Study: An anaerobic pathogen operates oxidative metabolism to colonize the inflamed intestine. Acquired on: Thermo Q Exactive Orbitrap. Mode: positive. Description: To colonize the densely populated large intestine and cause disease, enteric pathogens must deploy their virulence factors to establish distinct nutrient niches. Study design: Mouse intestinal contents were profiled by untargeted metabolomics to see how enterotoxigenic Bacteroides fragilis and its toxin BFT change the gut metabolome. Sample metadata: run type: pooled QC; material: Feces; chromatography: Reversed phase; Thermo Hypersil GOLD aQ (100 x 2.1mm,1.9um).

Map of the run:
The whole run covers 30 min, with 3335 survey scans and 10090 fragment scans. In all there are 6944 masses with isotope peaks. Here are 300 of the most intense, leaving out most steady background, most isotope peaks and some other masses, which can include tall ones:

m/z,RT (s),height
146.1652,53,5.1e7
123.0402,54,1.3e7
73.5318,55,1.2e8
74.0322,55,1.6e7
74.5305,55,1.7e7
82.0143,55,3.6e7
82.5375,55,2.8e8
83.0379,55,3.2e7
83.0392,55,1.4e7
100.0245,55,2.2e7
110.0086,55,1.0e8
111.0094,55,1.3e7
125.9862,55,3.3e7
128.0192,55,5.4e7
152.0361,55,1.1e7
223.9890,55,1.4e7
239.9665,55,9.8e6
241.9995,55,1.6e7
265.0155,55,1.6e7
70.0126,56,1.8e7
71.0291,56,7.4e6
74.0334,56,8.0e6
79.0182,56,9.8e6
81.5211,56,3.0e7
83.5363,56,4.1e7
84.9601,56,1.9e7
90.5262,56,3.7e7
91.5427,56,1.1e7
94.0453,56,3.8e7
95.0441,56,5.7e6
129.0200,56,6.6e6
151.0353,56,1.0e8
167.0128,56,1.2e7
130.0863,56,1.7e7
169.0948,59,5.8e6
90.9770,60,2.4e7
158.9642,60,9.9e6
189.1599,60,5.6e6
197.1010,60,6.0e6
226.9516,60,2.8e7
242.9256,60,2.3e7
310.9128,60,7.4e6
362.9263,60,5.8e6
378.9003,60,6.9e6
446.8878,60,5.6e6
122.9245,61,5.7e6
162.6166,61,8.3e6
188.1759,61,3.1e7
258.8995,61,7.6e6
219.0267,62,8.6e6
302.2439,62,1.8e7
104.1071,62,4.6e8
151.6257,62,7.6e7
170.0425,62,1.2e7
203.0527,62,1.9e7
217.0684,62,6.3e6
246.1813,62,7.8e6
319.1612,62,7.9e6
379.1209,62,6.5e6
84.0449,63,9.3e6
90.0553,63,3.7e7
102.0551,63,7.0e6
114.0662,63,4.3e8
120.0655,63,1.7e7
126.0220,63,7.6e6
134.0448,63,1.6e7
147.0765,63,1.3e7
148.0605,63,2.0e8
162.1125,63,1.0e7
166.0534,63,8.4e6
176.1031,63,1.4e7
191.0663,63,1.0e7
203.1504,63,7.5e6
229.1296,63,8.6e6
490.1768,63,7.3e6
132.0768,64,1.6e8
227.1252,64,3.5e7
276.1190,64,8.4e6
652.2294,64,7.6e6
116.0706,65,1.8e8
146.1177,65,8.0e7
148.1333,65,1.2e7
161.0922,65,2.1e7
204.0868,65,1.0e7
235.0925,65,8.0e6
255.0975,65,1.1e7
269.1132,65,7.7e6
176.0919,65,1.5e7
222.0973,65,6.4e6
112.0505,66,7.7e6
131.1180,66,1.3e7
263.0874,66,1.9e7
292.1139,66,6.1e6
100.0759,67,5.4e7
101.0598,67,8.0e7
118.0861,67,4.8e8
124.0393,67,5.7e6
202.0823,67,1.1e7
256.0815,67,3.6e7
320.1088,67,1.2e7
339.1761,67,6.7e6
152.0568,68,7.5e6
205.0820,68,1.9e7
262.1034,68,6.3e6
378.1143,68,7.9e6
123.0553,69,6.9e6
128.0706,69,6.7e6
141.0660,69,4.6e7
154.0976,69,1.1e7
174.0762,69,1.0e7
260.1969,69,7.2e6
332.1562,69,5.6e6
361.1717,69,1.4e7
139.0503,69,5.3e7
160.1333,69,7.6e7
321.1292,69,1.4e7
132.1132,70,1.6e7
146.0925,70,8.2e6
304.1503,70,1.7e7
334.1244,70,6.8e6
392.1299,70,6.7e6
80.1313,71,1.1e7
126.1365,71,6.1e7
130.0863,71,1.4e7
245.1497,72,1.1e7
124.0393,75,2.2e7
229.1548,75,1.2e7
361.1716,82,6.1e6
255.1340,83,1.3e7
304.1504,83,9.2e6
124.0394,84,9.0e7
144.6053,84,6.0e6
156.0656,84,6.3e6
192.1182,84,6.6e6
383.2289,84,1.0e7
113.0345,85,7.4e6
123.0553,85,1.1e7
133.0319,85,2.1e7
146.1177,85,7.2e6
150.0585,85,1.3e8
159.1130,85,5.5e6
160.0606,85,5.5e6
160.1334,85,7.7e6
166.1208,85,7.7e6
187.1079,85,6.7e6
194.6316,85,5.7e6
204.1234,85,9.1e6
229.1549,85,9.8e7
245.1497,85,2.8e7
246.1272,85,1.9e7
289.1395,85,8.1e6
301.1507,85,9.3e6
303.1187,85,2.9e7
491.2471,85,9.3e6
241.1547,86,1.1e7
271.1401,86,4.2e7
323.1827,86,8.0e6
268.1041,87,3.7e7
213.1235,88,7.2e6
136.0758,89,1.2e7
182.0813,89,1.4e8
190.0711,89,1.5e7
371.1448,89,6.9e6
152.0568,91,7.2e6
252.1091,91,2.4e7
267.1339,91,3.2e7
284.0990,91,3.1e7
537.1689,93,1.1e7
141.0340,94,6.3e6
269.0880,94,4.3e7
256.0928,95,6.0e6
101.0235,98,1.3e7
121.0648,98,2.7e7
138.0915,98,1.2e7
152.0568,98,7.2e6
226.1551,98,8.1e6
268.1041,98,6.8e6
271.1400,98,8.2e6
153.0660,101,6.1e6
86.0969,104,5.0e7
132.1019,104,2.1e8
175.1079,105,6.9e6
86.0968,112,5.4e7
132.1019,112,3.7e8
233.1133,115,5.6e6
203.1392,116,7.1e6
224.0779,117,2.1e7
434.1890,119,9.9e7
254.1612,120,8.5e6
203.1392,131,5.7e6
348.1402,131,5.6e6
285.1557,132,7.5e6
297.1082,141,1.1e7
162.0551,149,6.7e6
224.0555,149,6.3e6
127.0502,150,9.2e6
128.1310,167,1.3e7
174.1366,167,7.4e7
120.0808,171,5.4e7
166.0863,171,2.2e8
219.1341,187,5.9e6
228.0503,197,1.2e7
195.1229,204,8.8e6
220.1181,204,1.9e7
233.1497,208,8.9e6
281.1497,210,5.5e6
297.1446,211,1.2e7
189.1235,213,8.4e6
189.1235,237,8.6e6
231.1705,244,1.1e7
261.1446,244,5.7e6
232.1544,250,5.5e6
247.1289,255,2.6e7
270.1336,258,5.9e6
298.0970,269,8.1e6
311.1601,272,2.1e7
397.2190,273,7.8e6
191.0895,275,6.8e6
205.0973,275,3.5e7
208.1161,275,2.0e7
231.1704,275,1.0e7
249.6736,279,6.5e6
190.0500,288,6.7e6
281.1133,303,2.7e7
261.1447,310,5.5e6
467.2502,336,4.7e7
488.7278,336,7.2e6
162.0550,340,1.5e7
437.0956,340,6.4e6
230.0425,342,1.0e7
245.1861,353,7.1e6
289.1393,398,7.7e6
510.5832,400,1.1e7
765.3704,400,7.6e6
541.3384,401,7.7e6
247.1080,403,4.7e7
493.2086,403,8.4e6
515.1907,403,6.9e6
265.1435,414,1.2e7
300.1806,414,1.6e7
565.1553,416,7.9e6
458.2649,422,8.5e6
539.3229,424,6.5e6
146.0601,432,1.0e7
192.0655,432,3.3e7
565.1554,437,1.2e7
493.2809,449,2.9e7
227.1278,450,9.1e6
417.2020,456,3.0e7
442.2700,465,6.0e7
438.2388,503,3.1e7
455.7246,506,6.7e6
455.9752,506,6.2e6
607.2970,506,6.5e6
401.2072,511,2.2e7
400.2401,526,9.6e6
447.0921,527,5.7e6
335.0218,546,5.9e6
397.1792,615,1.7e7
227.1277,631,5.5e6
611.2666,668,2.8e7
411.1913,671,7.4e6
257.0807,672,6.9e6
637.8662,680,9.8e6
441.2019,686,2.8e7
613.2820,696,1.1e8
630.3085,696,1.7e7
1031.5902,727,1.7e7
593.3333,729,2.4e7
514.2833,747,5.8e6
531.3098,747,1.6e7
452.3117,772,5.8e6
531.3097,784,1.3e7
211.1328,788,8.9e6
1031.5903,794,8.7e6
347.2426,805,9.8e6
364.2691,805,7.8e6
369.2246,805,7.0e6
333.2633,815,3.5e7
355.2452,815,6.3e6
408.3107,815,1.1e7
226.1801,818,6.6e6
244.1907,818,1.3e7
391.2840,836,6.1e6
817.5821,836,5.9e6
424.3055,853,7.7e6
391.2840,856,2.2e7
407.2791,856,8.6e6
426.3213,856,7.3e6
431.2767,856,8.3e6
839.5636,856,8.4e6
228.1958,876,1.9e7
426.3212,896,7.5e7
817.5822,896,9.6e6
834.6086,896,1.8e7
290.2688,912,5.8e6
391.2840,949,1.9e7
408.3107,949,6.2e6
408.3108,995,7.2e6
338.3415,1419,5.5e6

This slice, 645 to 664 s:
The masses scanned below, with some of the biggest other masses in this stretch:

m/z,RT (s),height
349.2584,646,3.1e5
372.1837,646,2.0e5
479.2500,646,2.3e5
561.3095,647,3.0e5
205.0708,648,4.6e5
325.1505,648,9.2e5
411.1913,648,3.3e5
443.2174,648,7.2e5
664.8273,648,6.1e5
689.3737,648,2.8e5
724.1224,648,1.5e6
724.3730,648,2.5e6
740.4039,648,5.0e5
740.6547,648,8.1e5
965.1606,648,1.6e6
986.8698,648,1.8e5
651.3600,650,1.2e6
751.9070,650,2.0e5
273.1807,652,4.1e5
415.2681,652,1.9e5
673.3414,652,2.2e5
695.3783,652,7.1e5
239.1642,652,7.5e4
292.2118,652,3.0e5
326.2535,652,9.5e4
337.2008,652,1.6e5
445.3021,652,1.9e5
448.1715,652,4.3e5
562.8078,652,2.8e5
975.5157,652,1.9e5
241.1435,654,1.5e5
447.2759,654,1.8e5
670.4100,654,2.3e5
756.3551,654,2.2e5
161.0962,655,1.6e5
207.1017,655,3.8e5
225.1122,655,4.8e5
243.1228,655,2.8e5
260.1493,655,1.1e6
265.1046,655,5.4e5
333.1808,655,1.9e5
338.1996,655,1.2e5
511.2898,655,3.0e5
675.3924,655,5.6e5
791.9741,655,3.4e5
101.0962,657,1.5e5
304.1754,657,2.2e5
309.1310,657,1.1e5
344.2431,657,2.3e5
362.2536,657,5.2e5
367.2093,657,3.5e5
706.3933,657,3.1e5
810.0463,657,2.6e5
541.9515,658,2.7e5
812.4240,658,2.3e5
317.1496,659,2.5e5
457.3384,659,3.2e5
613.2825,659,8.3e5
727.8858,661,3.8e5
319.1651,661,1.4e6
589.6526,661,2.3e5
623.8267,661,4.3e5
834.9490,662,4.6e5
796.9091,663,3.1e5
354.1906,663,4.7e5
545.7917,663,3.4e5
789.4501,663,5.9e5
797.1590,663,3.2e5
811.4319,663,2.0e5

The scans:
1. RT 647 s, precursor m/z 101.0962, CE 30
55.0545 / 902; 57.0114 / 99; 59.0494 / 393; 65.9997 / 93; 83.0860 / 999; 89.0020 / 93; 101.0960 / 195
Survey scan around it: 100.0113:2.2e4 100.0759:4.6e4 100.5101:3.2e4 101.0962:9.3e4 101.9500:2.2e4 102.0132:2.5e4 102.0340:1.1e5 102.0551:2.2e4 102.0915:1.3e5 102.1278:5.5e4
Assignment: C6H13O+; most likely C6H12O as [M+H]+. No structure assigned. Estimated probability 0.88.
Assigned peaks:
55.0545 = C4H7+ (loss of C2H6O)
59.0494 = C3H7O+ (loss of C3H6)
83.0860 = C6H11+ (loss of H2O)
101.0960 = C6H13O+ (precursor)
Ranked candidates for C6H12O [M+H]+:
Ethyl isopropyl ketone, CCC(=O)C(C)C (12%)
Methyl isobutyl ketone, CC(=O)CC(C)C (3%)
none of these (85%)

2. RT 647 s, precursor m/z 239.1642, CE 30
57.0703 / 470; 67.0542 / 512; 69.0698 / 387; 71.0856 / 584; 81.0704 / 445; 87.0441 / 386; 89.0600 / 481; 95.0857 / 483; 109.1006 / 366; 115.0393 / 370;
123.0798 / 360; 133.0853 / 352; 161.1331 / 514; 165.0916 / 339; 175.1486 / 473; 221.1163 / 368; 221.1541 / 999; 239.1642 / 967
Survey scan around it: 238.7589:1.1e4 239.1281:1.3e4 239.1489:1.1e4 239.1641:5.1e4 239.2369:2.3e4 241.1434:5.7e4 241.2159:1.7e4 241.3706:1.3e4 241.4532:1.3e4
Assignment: Ion formula C14H23O3+; adduct and structure open. Estimated probability 0.99.
Assigned peaks:
57.0703 = C4H9+ (loss of C10H14O3)
67.0542 = C5H7+ (loss of C9H16O3)
69.0698 = C5H9+ (loss of C9H14O3)
71.0856 = C5H11+ (loss of C9H12O3)
81.0704 = C6H9+ (loss of C8H14O3)
87.0441 = C4H7O2+ (loss of C10H16O)
95.0857 = C7H11+ (loss of C7H12O3)
109.1006 = C8H13+ (loss of C6H10O3)
115.0393 = C5H7O3+ (loss of C9H16)
123.0798 = C8H11O+ (loss of C6H12O2)
161.1331 = C12H17+ (loss of C2H6O3)
165.0916 = C10H13O2+ (loss of C4H10O)
175.1486 = C13H19+ (loss of CH2O2 + H2O)
221.1541 = C14H21O2+ (loss of H2O)
239.1642 = C14H23O3+ (precursor)
Ranked candidates for C14H22O3 [M+H]+:
3,4-Dimethyl-5-pentyl-2-furanpropanoic acid, CCCCCc1oc(CCC(=O)O)c(C)c1C (19%)
none of these (81%)

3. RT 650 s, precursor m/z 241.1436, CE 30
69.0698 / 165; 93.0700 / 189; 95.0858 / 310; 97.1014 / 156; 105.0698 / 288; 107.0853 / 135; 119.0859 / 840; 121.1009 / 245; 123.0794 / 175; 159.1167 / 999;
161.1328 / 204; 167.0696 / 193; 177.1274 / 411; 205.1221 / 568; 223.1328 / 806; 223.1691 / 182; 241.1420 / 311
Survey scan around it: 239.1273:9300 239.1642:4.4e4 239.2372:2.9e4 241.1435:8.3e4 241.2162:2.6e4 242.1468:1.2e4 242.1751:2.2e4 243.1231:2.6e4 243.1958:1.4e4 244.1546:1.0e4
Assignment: C13H21O4+; most likely C13H20O4 as [M+H]+. No structure assigned. Estimated probability 0.85.
Assigned peaks:
69.0698 = C5H9+ (loss of C8H12O4)
93.0700 = C7H9+ (loss of C6H12O4)
95.0858 = C7H11+ (loss of C6H10O4)
97.1014 = C7H13+ (loss of C6H8O4)
105.0698 = C8H9+ (loss of C5H12O4)
107.0853 = C8H11+ (loss of C5H10O4)
119.0859 = C9H11+ (loss of C4H10O4)
121.1009 = C9H13+ (loss of C4H8O4)
159.1167 = C12H15+
161.1328 = C12H17+ (loss of CH4O4)
167.0696 = C9H11O3+ (loss of C4H10O)
177.1274 = C12H17O+ (loss of CH2O2 + H2O)
205.1221 = C13H17O2+ (loss of 2 H2O)
223.1328 = C13H19O3+ (loss of H2O)
241.1420 = C13H21O4+ (precursor)

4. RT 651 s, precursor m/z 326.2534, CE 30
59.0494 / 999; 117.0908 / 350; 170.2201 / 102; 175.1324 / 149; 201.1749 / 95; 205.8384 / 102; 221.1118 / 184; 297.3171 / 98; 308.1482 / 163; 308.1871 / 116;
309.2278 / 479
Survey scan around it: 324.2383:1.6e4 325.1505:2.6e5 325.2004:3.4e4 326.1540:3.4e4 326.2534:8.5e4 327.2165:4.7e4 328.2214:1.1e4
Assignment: [M+NH4]+ of C15H32O6; probably PPG (5), CC(O)COC(C)COC(C)COC(C)COC(C)CO or a near isomer. Estimated probability 0.74. Class: Organooxygen compounds.
Assigned peaks:
59.0494 = C3H7O+
117.0908 = C6H13O2+
175.1324 = C9H19O3+
309.2278 = C15H33O6+ (loss of NH3)
Ranked candidates for C15H32O6 [M+NH4]+:
PPG (5), CC(O)COC(C)COC(C)COC(C)COC(C)CO (44%)
OCCCOCCCOCCCOCCCOCCCO (6%)
none of these (50%)

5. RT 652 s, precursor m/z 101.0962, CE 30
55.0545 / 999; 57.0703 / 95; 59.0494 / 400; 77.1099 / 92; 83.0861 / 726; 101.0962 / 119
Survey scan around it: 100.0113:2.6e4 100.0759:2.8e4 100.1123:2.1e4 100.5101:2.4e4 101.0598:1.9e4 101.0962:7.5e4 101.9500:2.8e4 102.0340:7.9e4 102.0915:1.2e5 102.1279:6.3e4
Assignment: C6H13O+; most likely C6H12O as [M+H]+. No structure assigned. Estimated probability 0.89.
Assigned peaks:
55.0545 = C4H7+ (loss of C2H6O)
57.0703 = C4H9+ (loss of C2H4O)
59.0494 = C3H7O+ (loss of C3H6)
83.0861 = C6H11+ (loss of H2O)
101.0962 = C6H13O+ (precursor)
Ranked candidates for C6H12O [M+H]+:
Ethyl isopropyl ketone, CCC(=O)C(C)C (12%)
Methyl isobutyl ketone, CC(=O)CC(C)C (3%)
none of these (85%)

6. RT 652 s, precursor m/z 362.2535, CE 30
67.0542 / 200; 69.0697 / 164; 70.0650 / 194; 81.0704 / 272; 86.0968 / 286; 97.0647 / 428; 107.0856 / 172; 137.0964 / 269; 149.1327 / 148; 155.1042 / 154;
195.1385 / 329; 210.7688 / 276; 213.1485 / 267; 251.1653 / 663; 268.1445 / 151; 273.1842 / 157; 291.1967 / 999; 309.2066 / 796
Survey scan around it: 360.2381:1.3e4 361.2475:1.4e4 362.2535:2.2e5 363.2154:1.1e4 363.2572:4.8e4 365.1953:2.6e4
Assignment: Ion formula C18H36NO6+; adduct and structure open. Estimated probability 1.00.
Assigned peaks:
67.0542 = C5H7+
69.0697 = C5H9+
81.0704 = C6H9+
97.0647 = C6H9O+
107.0856 = C8H11+
137.0964 = C9H13O+
149.1327 = C11H17+
195.1385 = C12H19O2+
213.1485 = C12H21O3+ (loss of C6H15NO3)
251.1653 = C15H23O3+
273.1842 = C18H25O2+
291.1967 = C18H27O3+
309.2066 = C18H29O4+ (loss of 2 H2O + NH3)

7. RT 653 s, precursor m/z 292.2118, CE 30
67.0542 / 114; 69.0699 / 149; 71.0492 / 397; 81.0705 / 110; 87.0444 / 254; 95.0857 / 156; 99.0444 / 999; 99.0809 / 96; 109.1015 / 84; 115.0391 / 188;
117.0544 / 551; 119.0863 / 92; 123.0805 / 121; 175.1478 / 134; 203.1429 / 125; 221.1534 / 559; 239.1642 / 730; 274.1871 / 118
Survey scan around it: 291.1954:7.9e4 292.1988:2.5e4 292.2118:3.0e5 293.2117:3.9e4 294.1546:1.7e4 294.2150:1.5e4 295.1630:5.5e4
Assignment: A weak lead: FA 14:1;O3, C14H26O5, [M+NH4]+. Estimated probability 0.68.
Assigned peaks:
67.0542 = C5H7+
69.0699 = C5H9+
71.0492 = C4H7O+
81.0705 = C6H9+
87.0444 = C4H7O2+
95.0857 = C7H11+
99.0444 = C5H7O2+
99.0809 = C6H11O+ (loss of C8H19NO4)
109.1015 = C8H13+
115.0391 = C5H7O3+
117.0544 = C5H9O3+ (loss of C9H21NO2)
119.0863 = C9H11+
123.0805 = C8H11O+
175.1478 = C13H19+
203.1429 = C14H19O+
221.1534 = C14H21O2+
239.1642 = C14H23O3+ (loss of 2 H2O + NH3)

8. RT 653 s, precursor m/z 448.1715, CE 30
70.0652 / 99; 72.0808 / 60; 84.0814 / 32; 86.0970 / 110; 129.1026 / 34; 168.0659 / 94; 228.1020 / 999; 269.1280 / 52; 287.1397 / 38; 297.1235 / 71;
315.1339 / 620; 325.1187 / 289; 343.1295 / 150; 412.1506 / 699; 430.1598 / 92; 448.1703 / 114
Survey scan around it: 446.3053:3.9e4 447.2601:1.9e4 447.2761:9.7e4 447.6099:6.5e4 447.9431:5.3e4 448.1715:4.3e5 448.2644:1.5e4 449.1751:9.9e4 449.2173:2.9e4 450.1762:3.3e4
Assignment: Formula C21H25N3O8 ([M+H]+), rings plus double bonds: 11. No structure assigned.
Assigned peaks:
70.0652 = C4H8N+
72.0808 = C4H10N+
86.0970 = C5H12N+
168.0659 = C8H10NO3+
228.1020 = C14H14NO2+
269.1280 = C16H17N2O2+ (loss of C5H9NO6)
297.1235 = C17H17N2O3+ (loss of C4H9NO5)
315.1339 = C17H19N2O4+ (loss of C4H7NO4)
325.1187 = C18H17N2O4+ (loss of C3H9NO4)
343.1295 = C18H19N2O5+ (loss of C3H7NO3)
412.1506 = C21H22N3O6+ (loss of 2 H2O)
430.1598 = C21H24N3O7+ (loss of H2O)
448.1703 = C21H26N3O8+ (precursor)

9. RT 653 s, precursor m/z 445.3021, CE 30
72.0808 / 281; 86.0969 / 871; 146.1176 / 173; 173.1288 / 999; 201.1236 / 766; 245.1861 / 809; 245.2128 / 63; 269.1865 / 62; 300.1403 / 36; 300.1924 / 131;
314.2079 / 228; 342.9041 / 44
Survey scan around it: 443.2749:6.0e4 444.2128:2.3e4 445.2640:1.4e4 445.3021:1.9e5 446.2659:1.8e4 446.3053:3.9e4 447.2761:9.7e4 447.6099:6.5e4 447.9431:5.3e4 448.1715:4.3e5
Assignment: C21H41N4O6+; most likely C21H40N4O6 as [M+H]+. No structure assigned. Estimated probability 0.97.
Assigned peaks:
72.0808 = C4H10N+
86.0969 = C5H12N+
146.1176 = C7H16NO2+
173.1288 = C8H17N2O2+
201.1236 = C9H17N2O3+
245.1861 = C12H25N2O3+
269.1865 = C14H25N2O3+ (loss of C7H16N2O3)
300.1924 = C14H26N3O4+ (loss of C7H15NO2)
314.2079 = C15H28N3O4+ (loss of C6H13NO2)

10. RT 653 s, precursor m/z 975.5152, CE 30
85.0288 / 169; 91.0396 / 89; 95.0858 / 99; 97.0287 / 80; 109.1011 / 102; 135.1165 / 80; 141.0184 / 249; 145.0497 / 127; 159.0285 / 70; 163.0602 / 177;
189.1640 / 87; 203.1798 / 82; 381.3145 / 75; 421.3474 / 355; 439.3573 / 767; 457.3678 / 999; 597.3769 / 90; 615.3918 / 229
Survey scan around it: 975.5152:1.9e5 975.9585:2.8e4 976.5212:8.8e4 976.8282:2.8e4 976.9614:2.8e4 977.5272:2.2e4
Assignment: C48H79O20+; most likely C48H78O20 as [M+H]+. No structure assigned. Estimated probability 0.93.
Assigned peaks:
85.0288 = C4H5O2+
91.0396 = C3H7O3+
95.0858 = C7H11+
97.0287 = C5H5O2+
109.1011 = C8H13+
135.1165 = C10H15+
141.0184 = C6H5O4+
145.0497 = C6H9O4+
159.0285 = C6H7O5+
163.0602 = C6H11O5+
189.1640 = C14H21+
203.1798 = C15H23+
381.3145 = C27H41O+
421.3474 = C30H45O+
439.3573 = C30H47O2+
457.3678 = C30H49O3+
597.3769 = C36H53O7+
615.3918 = C36H55O8+

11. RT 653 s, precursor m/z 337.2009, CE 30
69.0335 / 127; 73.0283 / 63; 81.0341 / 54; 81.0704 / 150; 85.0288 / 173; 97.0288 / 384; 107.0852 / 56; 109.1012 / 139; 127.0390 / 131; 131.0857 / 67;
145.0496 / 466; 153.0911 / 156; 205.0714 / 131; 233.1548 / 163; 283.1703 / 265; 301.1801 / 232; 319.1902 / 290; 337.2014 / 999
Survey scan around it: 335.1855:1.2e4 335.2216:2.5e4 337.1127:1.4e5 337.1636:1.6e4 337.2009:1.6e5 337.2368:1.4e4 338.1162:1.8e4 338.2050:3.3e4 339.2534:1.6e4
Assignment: Ion formula probably C19H29O5+. This spectrum alone may not be enough to confirm it. Estimated probability 0.62. The spectrum may be mixed.
Assigned peaks:
69.0335 = C4H5O+
73.0283 = C3H5O2+
81.0341 = C5H5O+
81.0704 = C6H9+
85.0288 = C4H5O2+
97.0288 = C5H5O2+
107.0852 = C8H11+
109.1012 = C8H13+
127.0390 = C6H7O3+
131.0857 = C10H11+
145.0496 = C6H9O4+ (loss of C13H20O)
153.0911 = C9H13O2+ (loss of C10H16O3)
283.1703 = C19H23O2+ (loss of 3 H2O)
301.1801 = C19H25O3+ (loss of 2 H2O)
319.1902 = C19H27O4+ (loss of H2O)
337.2014 = C19H29O5+ (precursor)

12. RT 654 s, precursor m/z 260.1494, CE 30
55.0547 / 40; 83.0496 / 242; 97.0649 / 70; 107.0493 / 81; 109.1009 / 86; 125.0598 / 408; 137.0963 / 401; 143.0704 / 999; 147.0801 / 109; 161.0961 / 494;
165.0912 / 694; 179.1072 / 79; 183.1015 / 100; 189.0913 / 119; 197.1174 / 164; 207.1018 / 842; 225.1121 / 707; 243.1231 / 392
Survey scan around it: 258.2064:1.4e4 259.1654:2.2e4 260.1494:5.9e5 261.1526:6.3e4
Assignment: Ion formula C12H22NO5+; adduct and structure open. Estimated probability 1.00.
Assigned peaks:
83.0496 = C5H7O+ (loss of C7H15NO4)
97.0649 = C6H9O+ (loss of C6H13NO4)
107.0493 = C7H7O+
109.1009 = C8H13+ (loss of C4H9NO5)
125.0598 = C7H9O2+ (loss of C5H13NO3)
137.0963 = C9H13O+ (loss of C3H9NO4)
143.0704 = C7H11O3+ (loss of C5H11NO2)
147.0801 = C10H11O+
161.0961 = C11H13O+
165.0912 = C10H13O2+
179.1072 = C11H15O2+
183.1015 = C10H15O3+ (loss of C2H7NO2)
189.0913 = C12H13O2+
197.1174 = C11H17O3+ (loss of CH5NO2)
207.1018 = C12H15O3+ (loss of 2 H2O + NH3)
225.1121 = C12H17O4+ (loss of H2O + NH3)
243.1231 = C12H19O5+ (loss of NH3)

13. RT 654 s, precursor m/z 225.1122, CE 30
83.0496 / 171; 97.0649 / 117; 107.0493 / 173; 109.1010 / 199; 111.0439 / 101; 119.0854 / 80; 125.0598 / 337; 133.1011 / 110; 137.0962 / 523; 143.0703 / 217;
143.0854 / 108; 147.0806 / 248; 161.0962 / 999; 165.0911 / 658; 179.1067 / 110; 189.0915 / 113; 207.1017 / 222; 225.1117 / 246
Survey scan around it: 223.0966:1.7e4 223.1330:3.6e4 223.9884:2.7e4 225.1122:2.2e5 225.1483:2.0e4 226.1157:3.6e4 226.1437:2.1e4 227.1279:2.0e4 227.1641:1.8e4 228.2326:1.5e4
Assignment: Ion formula C12H17O4+; adduct and structure open. Estimated probability 1.00.
Assigned peaks:
83.0496 = C5H7O+ (loss of C7H10O3)
97.0649 = C6H9O+ (loss of C6H8O3)
107.0493 = C7H7O+ (loss of C5H10O3)
109.1010 = C8H13+ (loss of C4H4O4)
111.0439 = C6H7O2+ (loss of C6H10O2)
119.0854 = C9H11+ (loss of C3H6O4)
125.0598 = C7H9O2+ (loss of C5H8O2)
133.1011 = C10H13+ (loss of C2H4O4)
137.0962 = C9H13O+ (loss of C3H4O3)
143.0703 = C7H11O3+ (loss of C5H6O)
143.0854 = C11H11+
147.0806 = C10H11O+ (loss of C2H6O3)
161.0962 = C11H13O+ (loss of CH2O2 + H2O)
165.0911 = C10H13O2+ (loss of C2H4O2)
179.1067 = C11H15O2+ (loss of CH2O2)
189.0915 = C12H13O2+ (loss of 2 H2O)
207.1017 = C12H15O3+ (loss of H2O)
225.1117 = C12H17O4+ (precursor)

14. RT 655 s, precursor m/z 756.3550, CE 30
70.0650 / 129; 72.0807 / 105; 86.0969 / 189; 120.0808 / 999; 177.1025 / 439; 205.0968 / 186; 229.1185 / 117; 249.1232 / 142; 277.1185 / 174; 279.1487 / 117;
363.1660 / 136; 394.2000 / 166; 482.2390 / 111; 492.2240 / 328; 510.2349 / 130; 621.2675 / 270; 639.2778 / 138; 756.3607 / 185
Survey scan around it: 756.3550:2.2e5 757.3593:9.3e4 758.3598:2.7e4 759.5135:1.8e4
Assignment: C36H50N7O11+; most likely C36H49N7O11 as [M+H]+. No structure assigned. Estimated probability 0.93.
Assigned peaks:
70.0650 = C4H8N+
72.0807 = C4H10N+
86.0969 = C5H12N+
120.0808 = C8H10N+
177.1025 = C10H13N2O+
205.0968 = C11H13N2O2+
229.1185 = C10H17N2O4+
249.1232 = C13H17N2O3+
277.1185 = C14H17N2O4+
279.1487 = C18H19N2O+
621.2675 = C31H37N6O8+ (loss of C5H13NO3)
639.2778 = C31H39N6O9+ (loss of C5H11NO2)
756.3607 = C36H50N7O11+ (precursor)

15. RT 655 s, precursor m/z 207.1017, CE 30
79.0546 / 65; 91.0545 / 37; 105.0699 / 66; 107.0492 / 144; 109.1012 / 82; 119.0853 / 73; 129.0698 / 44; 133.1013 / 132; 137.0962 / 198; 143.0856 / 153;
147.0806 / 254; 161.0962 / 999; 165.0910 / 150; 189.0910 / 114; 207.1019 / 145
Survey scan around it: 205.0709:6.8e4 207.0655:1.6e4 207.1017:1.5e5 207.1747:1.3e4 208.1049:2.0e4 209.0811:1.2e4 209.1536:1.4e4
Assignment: Ion formula C12H15O3+; adduct and structure open. Estimated probability 1.00.
Assigned peaks:
79.0546 = C6H7+ (loss of C6H8O3)
105.0699 = C8H9+ (loss of C4H6O3)
107.0492 = C7H7O+ (loss of C5H8O2)
109.1012 = C8H13+ (loss of C4H2O3)
119.0853 = C9H11+ (loss of C3H4O3)
129.0698 = C10H9+ (loss of C2H6O3)
133.1013 = C10H13+ (loss of C2H2O3)
137.0962 = C9H13O+ (loss of C3H2O2)
143.0856 = C11H11+ (loss of CH2O2 + H2O)
147.0806 = C10H11O+ (loss of C2H4O2)
161.0962 = C11H13O+ (loss of CH2O2)
165.0910 = C10H13O2+ (loss of C2H2O)
189.0910 = C12H13O2+ (loss of H2O)
207.1019 = C12H15O3+ (precursor)

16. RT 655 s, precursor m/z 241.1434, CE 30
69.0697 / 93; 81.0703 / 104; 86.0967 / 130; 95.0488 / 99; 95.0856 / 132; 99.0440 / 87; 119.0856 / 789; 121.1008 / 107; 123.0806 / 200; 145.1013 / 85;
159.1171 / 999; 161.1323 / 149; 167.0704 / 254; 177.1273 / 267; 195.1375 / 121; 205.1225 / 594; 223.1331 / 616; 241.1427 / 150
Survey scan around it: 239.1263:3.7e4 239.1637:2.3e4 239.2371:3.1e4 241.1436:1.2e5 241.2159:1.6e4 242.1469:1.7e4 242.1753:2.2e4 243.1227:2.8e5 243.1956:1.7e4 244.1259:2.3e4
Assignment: Best formula C13H20O4 as [M+H]+; not identified further.
Assigned peaks:
69.0697 = C5H9+ (loss of C8H12O4)
81.0703 = C6H9+ (loss of C7H12O4)
95.0488 = C6H7O+ (loss of C7H14O3)
95.0856 = C7H11+ (loss of C6H10O4)
99.0440 = C5H7O2+ (loss of C8H14O2)
119.0856 = C9H11+ (loss of C4H10O4)
121.1008 = C9H13+ (loss of C4H8O4)
123.0806 = C8H11O+ (loss of C5H10O3)
145.1013 = C11H13+
159.1171 = C12H15+
161.1323 = C12H17+ (loss of CH4O4)
167.0704 = C9H11O3+ (loss of C4H10O)
177.1273 = C12H17O+ (loss of CH2O2 + H2O)
195.1375 = C12H19O2+ (loss of CH2O2)
205.1225 = C13H17O2+ (loss of 2 H2O)
223.1331 = C13H19O3+ (loss of H2O)
241.1427 = C13H21O4+ (precursor)

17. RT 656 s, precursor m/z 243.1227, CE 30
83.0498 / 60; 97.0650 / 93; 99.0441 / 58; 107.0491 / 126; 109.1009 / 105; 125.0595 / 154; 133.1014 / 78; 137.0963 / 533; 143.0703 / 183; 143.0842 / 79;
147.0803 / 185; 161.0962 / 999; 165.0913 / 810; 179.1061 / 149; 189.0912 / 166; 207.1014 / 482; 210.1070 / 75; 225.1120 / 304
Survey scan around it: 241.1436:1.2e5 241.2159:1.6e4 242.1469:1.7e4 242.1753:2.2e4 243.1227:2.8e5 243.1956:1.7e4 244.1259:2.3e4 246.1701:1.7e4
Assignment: Comes out with scan 12, and the two masses fit one molecule, C12H18O5, as [M+NH4]+ there and [M+H]+ here. The ion is then C12H19O5+.
Assigned peaks:
83.0498 = C5H7O+ (loss of C7H12O4)
97.0650 = C6H9O+ (loss of C6H10O4)
99.0441 = C5H7O2+ (loss of C7H12O3)
107.0491 = C7H7O+ (loss of C5H12O4)
109.1009 = C8H13+ (loss of C4H6O5)
125.0595 = C7H9O2+ (loss of C5H10O3)
133.1014 = C10H13+ (loss of C2H6O5)
137.0963 = C9H13O+ (loss of C3H6O4)
143.0703 = C7H11O3+ (loss of C5H8O2)
147.0803 = C10H11O+
161.0962 = C11H13O+
165.0913 = C10H13O2+ (loss of C2H6O3)
179.1061 = C11H15O2+ (loss of CH2O2 + H2O)
189.0912 = C12H13O2+ (loss of 3 H2O)
207.1014 = C12H15O3+ (loss of 2 H2O)
225.1120 = C12H17O4+ (loss of H2O)

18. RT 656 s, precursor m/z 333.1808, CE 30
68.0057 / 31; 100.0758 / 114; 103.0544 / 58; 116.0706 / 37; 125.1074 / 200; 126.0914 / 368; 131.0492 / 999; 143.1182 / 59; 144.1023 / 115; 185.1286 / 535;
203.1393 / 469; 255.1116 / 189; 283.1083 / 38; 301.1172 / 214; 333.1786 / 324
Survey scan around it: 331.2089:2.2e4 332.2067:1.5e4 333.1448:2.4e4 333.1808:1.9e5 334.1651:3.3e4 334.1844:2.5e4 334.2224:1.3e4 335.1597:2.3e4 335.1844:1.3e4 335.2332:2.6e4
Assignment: C18H25N2O4+; most likely C18H24N2O4 as [M+H]+. No structure assigned. Estimated probability 0.92.
Assigned peaks:
100.0758 = C5H10NO+
103.0544 = C8H7+
125.1074 = C7H13N2+
126.0914 = C7H12NO+
131.0492 = C9H7O+
143.1182 = C7H15N2O+ (loss of C11H10O3)
144.1023 = C7H14NO2+ (loss of C11H11NO2)
185.1286 = C9H17N2O2+ (loss of C9H8O2)
203.1393 = C9H19N2O3+ (loss of C9H6O)
333.1786 = C18H25N2O4+ (precursor)

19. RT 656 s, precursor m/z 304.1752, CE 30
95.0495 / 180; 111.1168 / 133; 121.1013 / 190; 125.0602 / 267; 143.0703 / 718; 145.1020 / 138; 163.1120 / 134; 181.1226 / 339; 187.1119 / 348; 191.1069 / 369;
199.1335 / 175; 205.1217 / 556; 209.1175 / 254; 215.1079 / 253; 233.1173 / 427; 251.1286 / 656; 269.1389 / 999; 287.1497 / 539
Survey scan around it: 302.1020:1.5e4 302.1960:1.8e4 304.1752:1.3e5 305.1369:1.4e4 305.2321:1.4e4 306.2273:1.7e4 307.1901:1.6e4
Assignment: C14H26NO6+; most likely C14H22O6 as [M+NH4]+. No structure assigned. Estimated probability 0.99.
Assigned peaks:
95.0495 = C6H7O+
111.1168 = C8H15+ (loss of C6H11NO6)
121.1013 = C9H13+ (loss of C5H13NO6)
125.0602 = C7H9O2+ (loss of C7H17NO4)
143.0703 = C7H11O3+ (loss of C7H15NO3)
145.1020 = C11H13+
163.1120 = C11H15O+
181.1226 = C11H17O2+ (loss of C3H9NO4)
187.1119 = C13H15O+
191.1069 = C12H15O2+
199.1335 = C11H19O3+ (loss of C3H7NO3)
205.1217 = C13H17O2+
209.1175 = C12H17O3+
233.1173 = C14H17O3+
251.1286 = C14H19O4+ (loss of 2 H2O + NH3)
269.1389 = C14H21O5+ (loss of H2O + NH3)
287.1497 = C14H23O6+ (loss of NH3)

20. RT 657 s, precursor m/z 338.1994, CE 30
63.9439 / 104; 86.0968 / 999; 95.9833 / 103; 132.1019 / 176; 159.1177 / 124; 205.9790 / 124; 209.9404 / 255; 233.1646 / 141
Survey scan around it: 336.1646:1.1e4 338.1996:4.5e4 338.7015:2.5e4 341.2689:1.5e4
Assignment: Formula candidates: C15H32NO5S+, score 0.11; C18H29ClN3O+, score 0.10. Small ions: 132.1019 C6H14NO2+, 86.0968 C5H12N+.

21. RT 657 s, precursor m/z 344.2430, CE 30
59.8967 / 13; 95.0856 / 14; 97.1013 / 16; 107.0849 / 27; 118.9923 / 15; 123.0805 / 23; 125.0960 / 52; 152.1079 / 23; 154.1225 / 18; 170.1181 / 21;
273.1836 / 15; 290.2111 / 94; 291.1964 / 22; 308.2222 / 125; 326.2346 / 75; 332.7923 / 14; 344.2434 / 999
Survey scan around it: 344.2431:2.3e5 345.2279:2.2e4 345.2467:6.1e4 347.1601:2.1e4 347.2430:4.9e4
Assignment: Ion formula C18H34NO5+; adduct and structure open. Estimated probability 0.99.
Assigned peaks:
95.0856 = C7H11+
97.1013 = C7H13+
107.0849 = C8H11+
123.0805 = C8H11O+
125.0960 = C8H13O+
152.1079 = C9H14NO+ (loss of C9H20O4)
154.1225 = C9H16NO+ (loss of C9H18O4)
170.1181 = C9H16NO2+ (loss of C9H18O3)
290.2111 = C18H28NO2+ (loss of 3 H2O)
291.1964 = C18H27O3+ (loss of 2 H2O + NH3)
308.2222 = C18H30NO3+ (loss of 2 H2O)
344.2434 = C18H34NO5+ (precursor)

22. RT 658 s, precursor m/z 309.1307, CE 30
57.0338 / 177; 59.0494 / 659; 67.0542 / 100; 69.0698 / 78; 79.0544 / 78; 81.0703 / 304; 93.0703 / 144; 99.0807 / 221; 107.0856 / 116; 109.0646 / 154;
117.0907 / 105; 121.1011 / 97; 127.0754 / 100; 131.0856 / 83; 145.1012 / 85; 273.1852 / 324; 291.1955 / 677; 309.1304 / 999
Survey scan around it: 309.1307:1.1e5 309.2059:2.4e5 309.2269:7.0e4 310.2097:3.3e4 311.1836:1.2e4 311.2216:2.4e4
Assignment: Elutes with scan 19, and together they fit one molecule, C14H22O6, as [M+NH4]+ there and [M+Na]+ here. The ion is then C14H22NaO6+.
Assigned peaks:
57.0338 = C3H5O+
59.0494 = C3H7O+
67.0542 = C5H7+
69.0698 = C5H9+
79.0544 = C6H7+
81.0703 = C6H9+
93.0703 = C7H9+
99.0807 = C6H11O+
107.0856 = C8H11+
109.0646 = C7H9O+
117.0907 = C6H13O2+ (loss of C8H9NaO4)
121.1011 = C9H13+ (loss of C5H9NaO6)
127.0754 = C7H11O2+ (loss of C7H11NaO4)
131.0856 = C10H11+
145.1012 = C11H13+
309.1304 = C14H22NaO6+ (precursor)

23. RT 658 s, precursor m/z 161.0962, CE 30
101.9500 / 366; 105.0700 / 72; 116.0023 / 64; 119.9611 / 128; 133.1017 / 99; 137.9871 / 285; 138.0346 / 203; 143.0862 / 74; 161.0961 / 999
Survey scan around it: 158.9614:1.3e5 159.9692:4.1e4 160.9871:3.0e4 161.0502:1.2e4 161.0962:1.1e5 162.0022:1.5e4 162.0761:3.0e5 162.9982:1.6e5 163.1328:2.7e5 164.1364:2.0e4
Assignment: Appears at about the same time as scan 12, which has this ion among its fragments, so it may be a piece broken off in the ion source. Going by this scan only: Ion formula probably C11H13O+.

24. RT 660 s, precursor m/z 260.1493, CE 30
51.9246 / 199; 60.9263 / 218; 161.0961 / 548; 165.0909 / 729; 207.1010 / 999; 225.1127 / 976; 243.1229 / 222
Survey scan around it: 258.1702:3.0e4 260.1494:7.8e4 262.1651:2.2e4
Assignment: Ion formula C12H22NO5+; adduct and structure open. Estimated probability 1.00.
Assigned peaks:
161.0961 = C11H13O+
165.0909 = C10H13O2+
207.1010 = C12H15O3+ (loss of 2 H2O + NH3)
225.1127 = C12H17O4+ (loss of H2O + NH3)
243.1229 = C12H19O5+ (loss of NH3)

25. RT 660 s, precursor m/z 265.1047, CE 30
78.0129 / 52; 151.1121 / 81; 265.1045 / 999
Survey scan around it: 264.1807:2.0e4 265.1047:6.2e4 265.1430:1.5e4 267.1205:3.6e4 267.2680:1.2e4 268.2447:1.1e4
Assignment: Comes out with scan 12, and together they fit one molecule, C12H18O5, as [M+NH4]+ there and [M+Na]+ here. The ion is then C12H18NaO5+.
Assigned peaks:
151.1121 = C10H15O+ (loss of C2H3NaO4)
265.1045 = C12H18NaO5+ (precursor)

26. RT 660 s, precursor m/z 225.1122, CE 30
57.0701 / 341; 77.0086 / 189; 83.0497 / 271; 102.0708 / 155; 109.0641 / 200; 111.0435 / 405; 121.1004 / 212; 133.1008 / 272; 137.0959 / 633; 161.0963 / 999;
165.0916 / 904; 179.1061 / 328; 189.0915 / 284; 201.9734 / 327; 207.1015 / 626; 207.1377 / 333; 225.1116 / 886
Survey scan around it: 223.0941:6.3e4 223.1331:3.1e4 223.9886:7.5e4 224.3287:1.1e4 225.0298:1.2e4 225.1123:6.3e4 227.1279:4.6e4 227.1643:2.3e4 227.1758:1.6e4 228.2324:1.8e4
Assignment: Ion formula C12H17O4+; adduct and structure open. Estimated probability 1.00.
Assigned peaks:
57.0701 = C4H9+ (loss of C8H8O4)
83.0497 = C5H7O+ (loss of C7H10O3)
109.0641 = C7H9O+ (loss of C5H8O3)
111.0435 = C6H7O2+ (loss of C6H10O2)
121.1004 = C9H13+ (loss of C3H4O4)
133.1008 = C10H13+ (loss of C2H4O4)
137.0959 = C9H13O+ (loss of C3H4O3)
161.0963 = C11H13O+ (loss of CH2O2 + H2O)
165.0916 = C10H13O2+ (loss of C2H4O2)
179.1061 = C11H15O2+ (loss of CH2O2)
189.0915 = C12H13O2+ (loss of 2 H2O)
207.1015 = C12H15O3+ (loss of H2O)
225.1116 = C12H17O4+ (precursor)

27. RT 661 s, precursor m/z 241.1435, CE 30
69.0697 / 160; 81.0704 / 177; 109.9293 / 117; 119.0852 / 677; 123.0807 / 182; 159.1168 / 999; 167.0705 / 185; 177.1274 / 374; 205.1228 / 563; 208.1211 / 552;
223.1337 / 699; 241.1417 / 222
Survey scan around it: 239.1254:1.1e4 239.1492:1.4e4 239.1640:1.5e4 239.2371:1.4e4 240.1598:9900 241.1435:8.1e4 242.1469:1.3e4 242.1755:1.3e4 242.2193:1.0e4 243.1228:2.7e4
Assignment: C13H21O4+; most likely C13H20O4 as [M+H]+. No structure assigned. Estimated probability 0.83.
Assigned peaks:
69.0697 = C5H9+ (loss of C8H12O4)
81.0704 = C6H9+ (loss of C7H12O4)
119.0852 = C9H11+ (loss of C4H10O4)
123.0807 = C8H11O+ (loss of C5H10O3)
159.1168 = C12H15+
167.0705 = C9H11O3+ (loss of C4H10O)
177.1274 = C12H17O+ (loss of CH2O2 + H2O)
205.1228 = C13H17O2+ (loss of 2 H2O)
223.1337 = C13H19O3+ (loss of H2O)
241.1417 = C13H21O4+ (precursor)

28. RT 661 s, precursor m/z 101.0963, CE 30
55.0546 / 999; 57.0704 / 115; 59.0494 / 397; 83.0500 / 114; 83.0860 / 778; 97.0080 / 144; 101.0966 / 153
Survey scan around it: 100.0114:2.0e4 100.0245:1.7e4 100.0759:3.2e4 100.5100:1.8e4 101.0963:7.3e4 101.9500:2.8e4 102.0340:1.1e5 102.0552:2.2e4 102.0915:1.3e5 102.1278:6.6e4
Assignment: C6H13O+; most likely C6H12O as [M+H]+. No structure assigned. Estimated probability 0.88.
Assigned peaks:
55.0546 = C4H7+ (loss of C2H6O)
57.0704 = C4H9+ (loss of C2H4O)
59.0494 = C3H7O+ (loss of C3H6)
83.0860 = C6H11+ (loss of H2O)
101.0966 = C6H13O+ (precursor)
Ranked candidates for C6H12O [M+H]+:
Ethyl isopropyl ketone, CCC(=O)C(C)C (12%)
Methyl isobutyl ketone, CC(=O)CC(C)C (3%)
none of these (85%)

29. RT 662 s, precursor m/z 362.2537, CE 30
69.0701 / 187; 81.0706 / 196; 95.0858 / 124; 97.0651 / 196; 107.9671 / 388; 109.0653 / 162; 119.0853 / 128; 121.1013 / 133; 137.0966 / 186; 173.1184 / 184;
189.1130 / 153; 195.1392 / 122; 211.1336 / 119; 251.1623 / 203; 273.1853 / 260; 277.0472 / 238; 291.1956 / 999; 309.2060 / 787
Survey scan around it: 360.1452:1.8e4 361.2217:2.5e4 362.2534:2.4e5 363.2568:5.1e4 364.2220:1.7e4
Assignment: C18H36NO6+; most likely C18H32O6 as [M+NH4]+. No structure assigned. Estimated probability 0.95.
Assigned peaks:
69.0701 = C5H9+
81.0706 = C6H9+
95.0858 = C7H11+
97.0651 = C6H9O+
109.0653 = C7H9O+
119.0853 = C9H11+
121.1013 = C9H13+
137.0966 = C9H13O+
173.1184 = C9H17O3+ (loss of C9H19NO3)
189.1130 = C9H17O4+ (loss of C9H19NO2)
273.1853 = C18H25O2+
291.1956 = C18H27O3+
309.2060 = C18H29O4+ (loss of 2 H2O + NH3)

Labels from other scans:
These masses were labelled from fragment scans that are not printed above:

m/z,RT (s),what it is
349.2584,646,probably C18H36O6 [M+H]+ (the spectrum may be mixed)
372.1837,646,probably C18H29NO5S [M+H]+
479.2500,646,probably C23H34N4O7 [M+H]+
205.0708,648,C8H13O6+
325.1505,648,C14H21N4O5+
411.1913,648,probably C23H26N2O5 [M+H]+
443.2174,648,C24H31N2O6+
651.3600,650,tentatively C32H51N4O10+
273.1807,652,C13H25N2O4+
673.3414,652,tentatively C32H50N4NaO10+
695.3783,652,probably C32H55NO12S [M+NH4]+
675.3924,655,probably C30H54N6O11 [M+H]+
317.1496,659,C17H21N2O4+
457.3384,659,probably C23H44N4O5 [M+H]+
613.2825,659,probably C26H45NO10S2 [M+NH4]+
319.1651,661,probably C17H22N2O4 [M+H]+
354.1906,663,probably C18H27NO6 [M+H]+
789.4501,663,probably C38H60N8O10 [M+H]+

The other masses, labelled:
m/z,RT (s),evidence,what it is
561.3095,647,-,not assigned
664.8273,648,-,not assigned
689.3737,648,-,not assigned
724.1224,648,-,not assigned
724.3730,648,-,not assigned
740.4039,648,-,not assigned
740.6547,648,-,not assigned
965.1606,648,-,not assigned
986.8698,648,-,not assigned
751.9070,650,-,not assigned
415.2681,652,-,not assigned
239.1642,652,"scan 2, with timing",probably [M+H-2H2O]+ of the molecule that gives 292.2118 (tentatively FA 14:1;O3)
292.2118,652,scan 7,"tentatively FA 14:1;O3, C14H26O5 [M+NH4]+"
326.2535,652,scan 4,"likely PPG (5) or an isomer, C15H32O6 [M+NH4]+, usually a lab contaminant"
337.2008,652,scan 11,tentatively C19H29O5+ (the spectrum may be mixed)
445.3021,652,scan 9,probably C21H40N4O6 [M+H]+
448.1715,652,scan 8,probably C21H25N3O8 [M+H]+
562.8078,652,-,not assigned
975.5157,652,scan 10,probably C48H78O20 [M+H]+
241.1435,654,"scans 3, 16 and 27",probably C13H20O4 [M+H]+
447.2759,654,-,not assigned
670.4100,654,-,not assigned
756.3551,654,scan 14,probably C36H49N7O11 [M+H]+
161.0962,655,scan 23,tentatively C11H13O+
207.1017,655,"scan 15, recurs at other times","C12H15O3+ (perhaps background, or a peak's tail)"
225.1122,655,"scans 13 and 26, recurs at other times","C12H17O4+ (perhaps background, or a peak's tail)"
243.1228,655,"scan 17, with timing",probably [M+H]+ of the molecule that gives 265.1046 (C12H18O5)
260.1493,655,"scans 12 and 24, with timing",probably [M+NH4]+ of the molecule that gives 265.1046 (C12H18O5)
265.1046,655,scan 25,probably C12H18O5 [M+Na]+
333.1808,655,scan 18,probably C18H24N2O4 [M+H]+
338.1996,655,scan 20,not assigned
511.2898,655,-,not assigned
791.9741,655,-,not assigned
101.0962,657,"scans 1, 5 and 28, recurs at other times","probably C6H12O [M+H]+ (perhaps background, or a peak's tail)"
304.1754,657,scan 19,probably C14H22O6 [M+NH4]+
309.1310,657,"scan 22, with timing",probably [M+Na]+ of the molecule that gives 304.1754 (C14H22O6)
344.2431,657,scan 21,C18H34NO5+
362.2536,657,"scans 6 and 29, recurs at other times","probably C18H32O6 [M+NH4]+ (perhaps background, or a peak's tail)"
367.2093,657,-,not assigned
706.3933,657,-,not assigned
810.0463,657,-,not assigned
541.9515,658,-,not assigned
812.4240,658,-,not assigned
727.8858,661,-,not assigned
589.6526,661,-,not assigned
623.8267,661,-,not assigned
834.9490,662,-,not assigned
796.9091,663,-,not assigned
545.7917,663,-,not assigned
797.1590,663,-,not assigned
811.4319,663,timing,probably [M+Na]+ of the molecule that gives 789.4501 (C38H60N8O10)

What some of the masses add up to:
- At 652 s, 2 masses probably come from one molecule, tentatively FA 14:1;O3 (C14H26O5): 292.2118 [M+NH4]+ and 239.1642 [M+H-2H2O]+.
- At 655 s, 3 masses probably come from one molecule, C12H18O5: 265.1046 [M+Na]+, 243.1228 [M+H]+ and 260.1493 [M+NH4]+.
- At 657 s, 2 masses probably come from one molecule, C14H22O6: 304.1754 [M+NH4]+ and 309.1310 [M+Na]+.
- At 663 s, 2 masses probably come from one molecule, C38H60N8O10: 789.4501 [M+H]+ and 811.4319 [M+Na]+.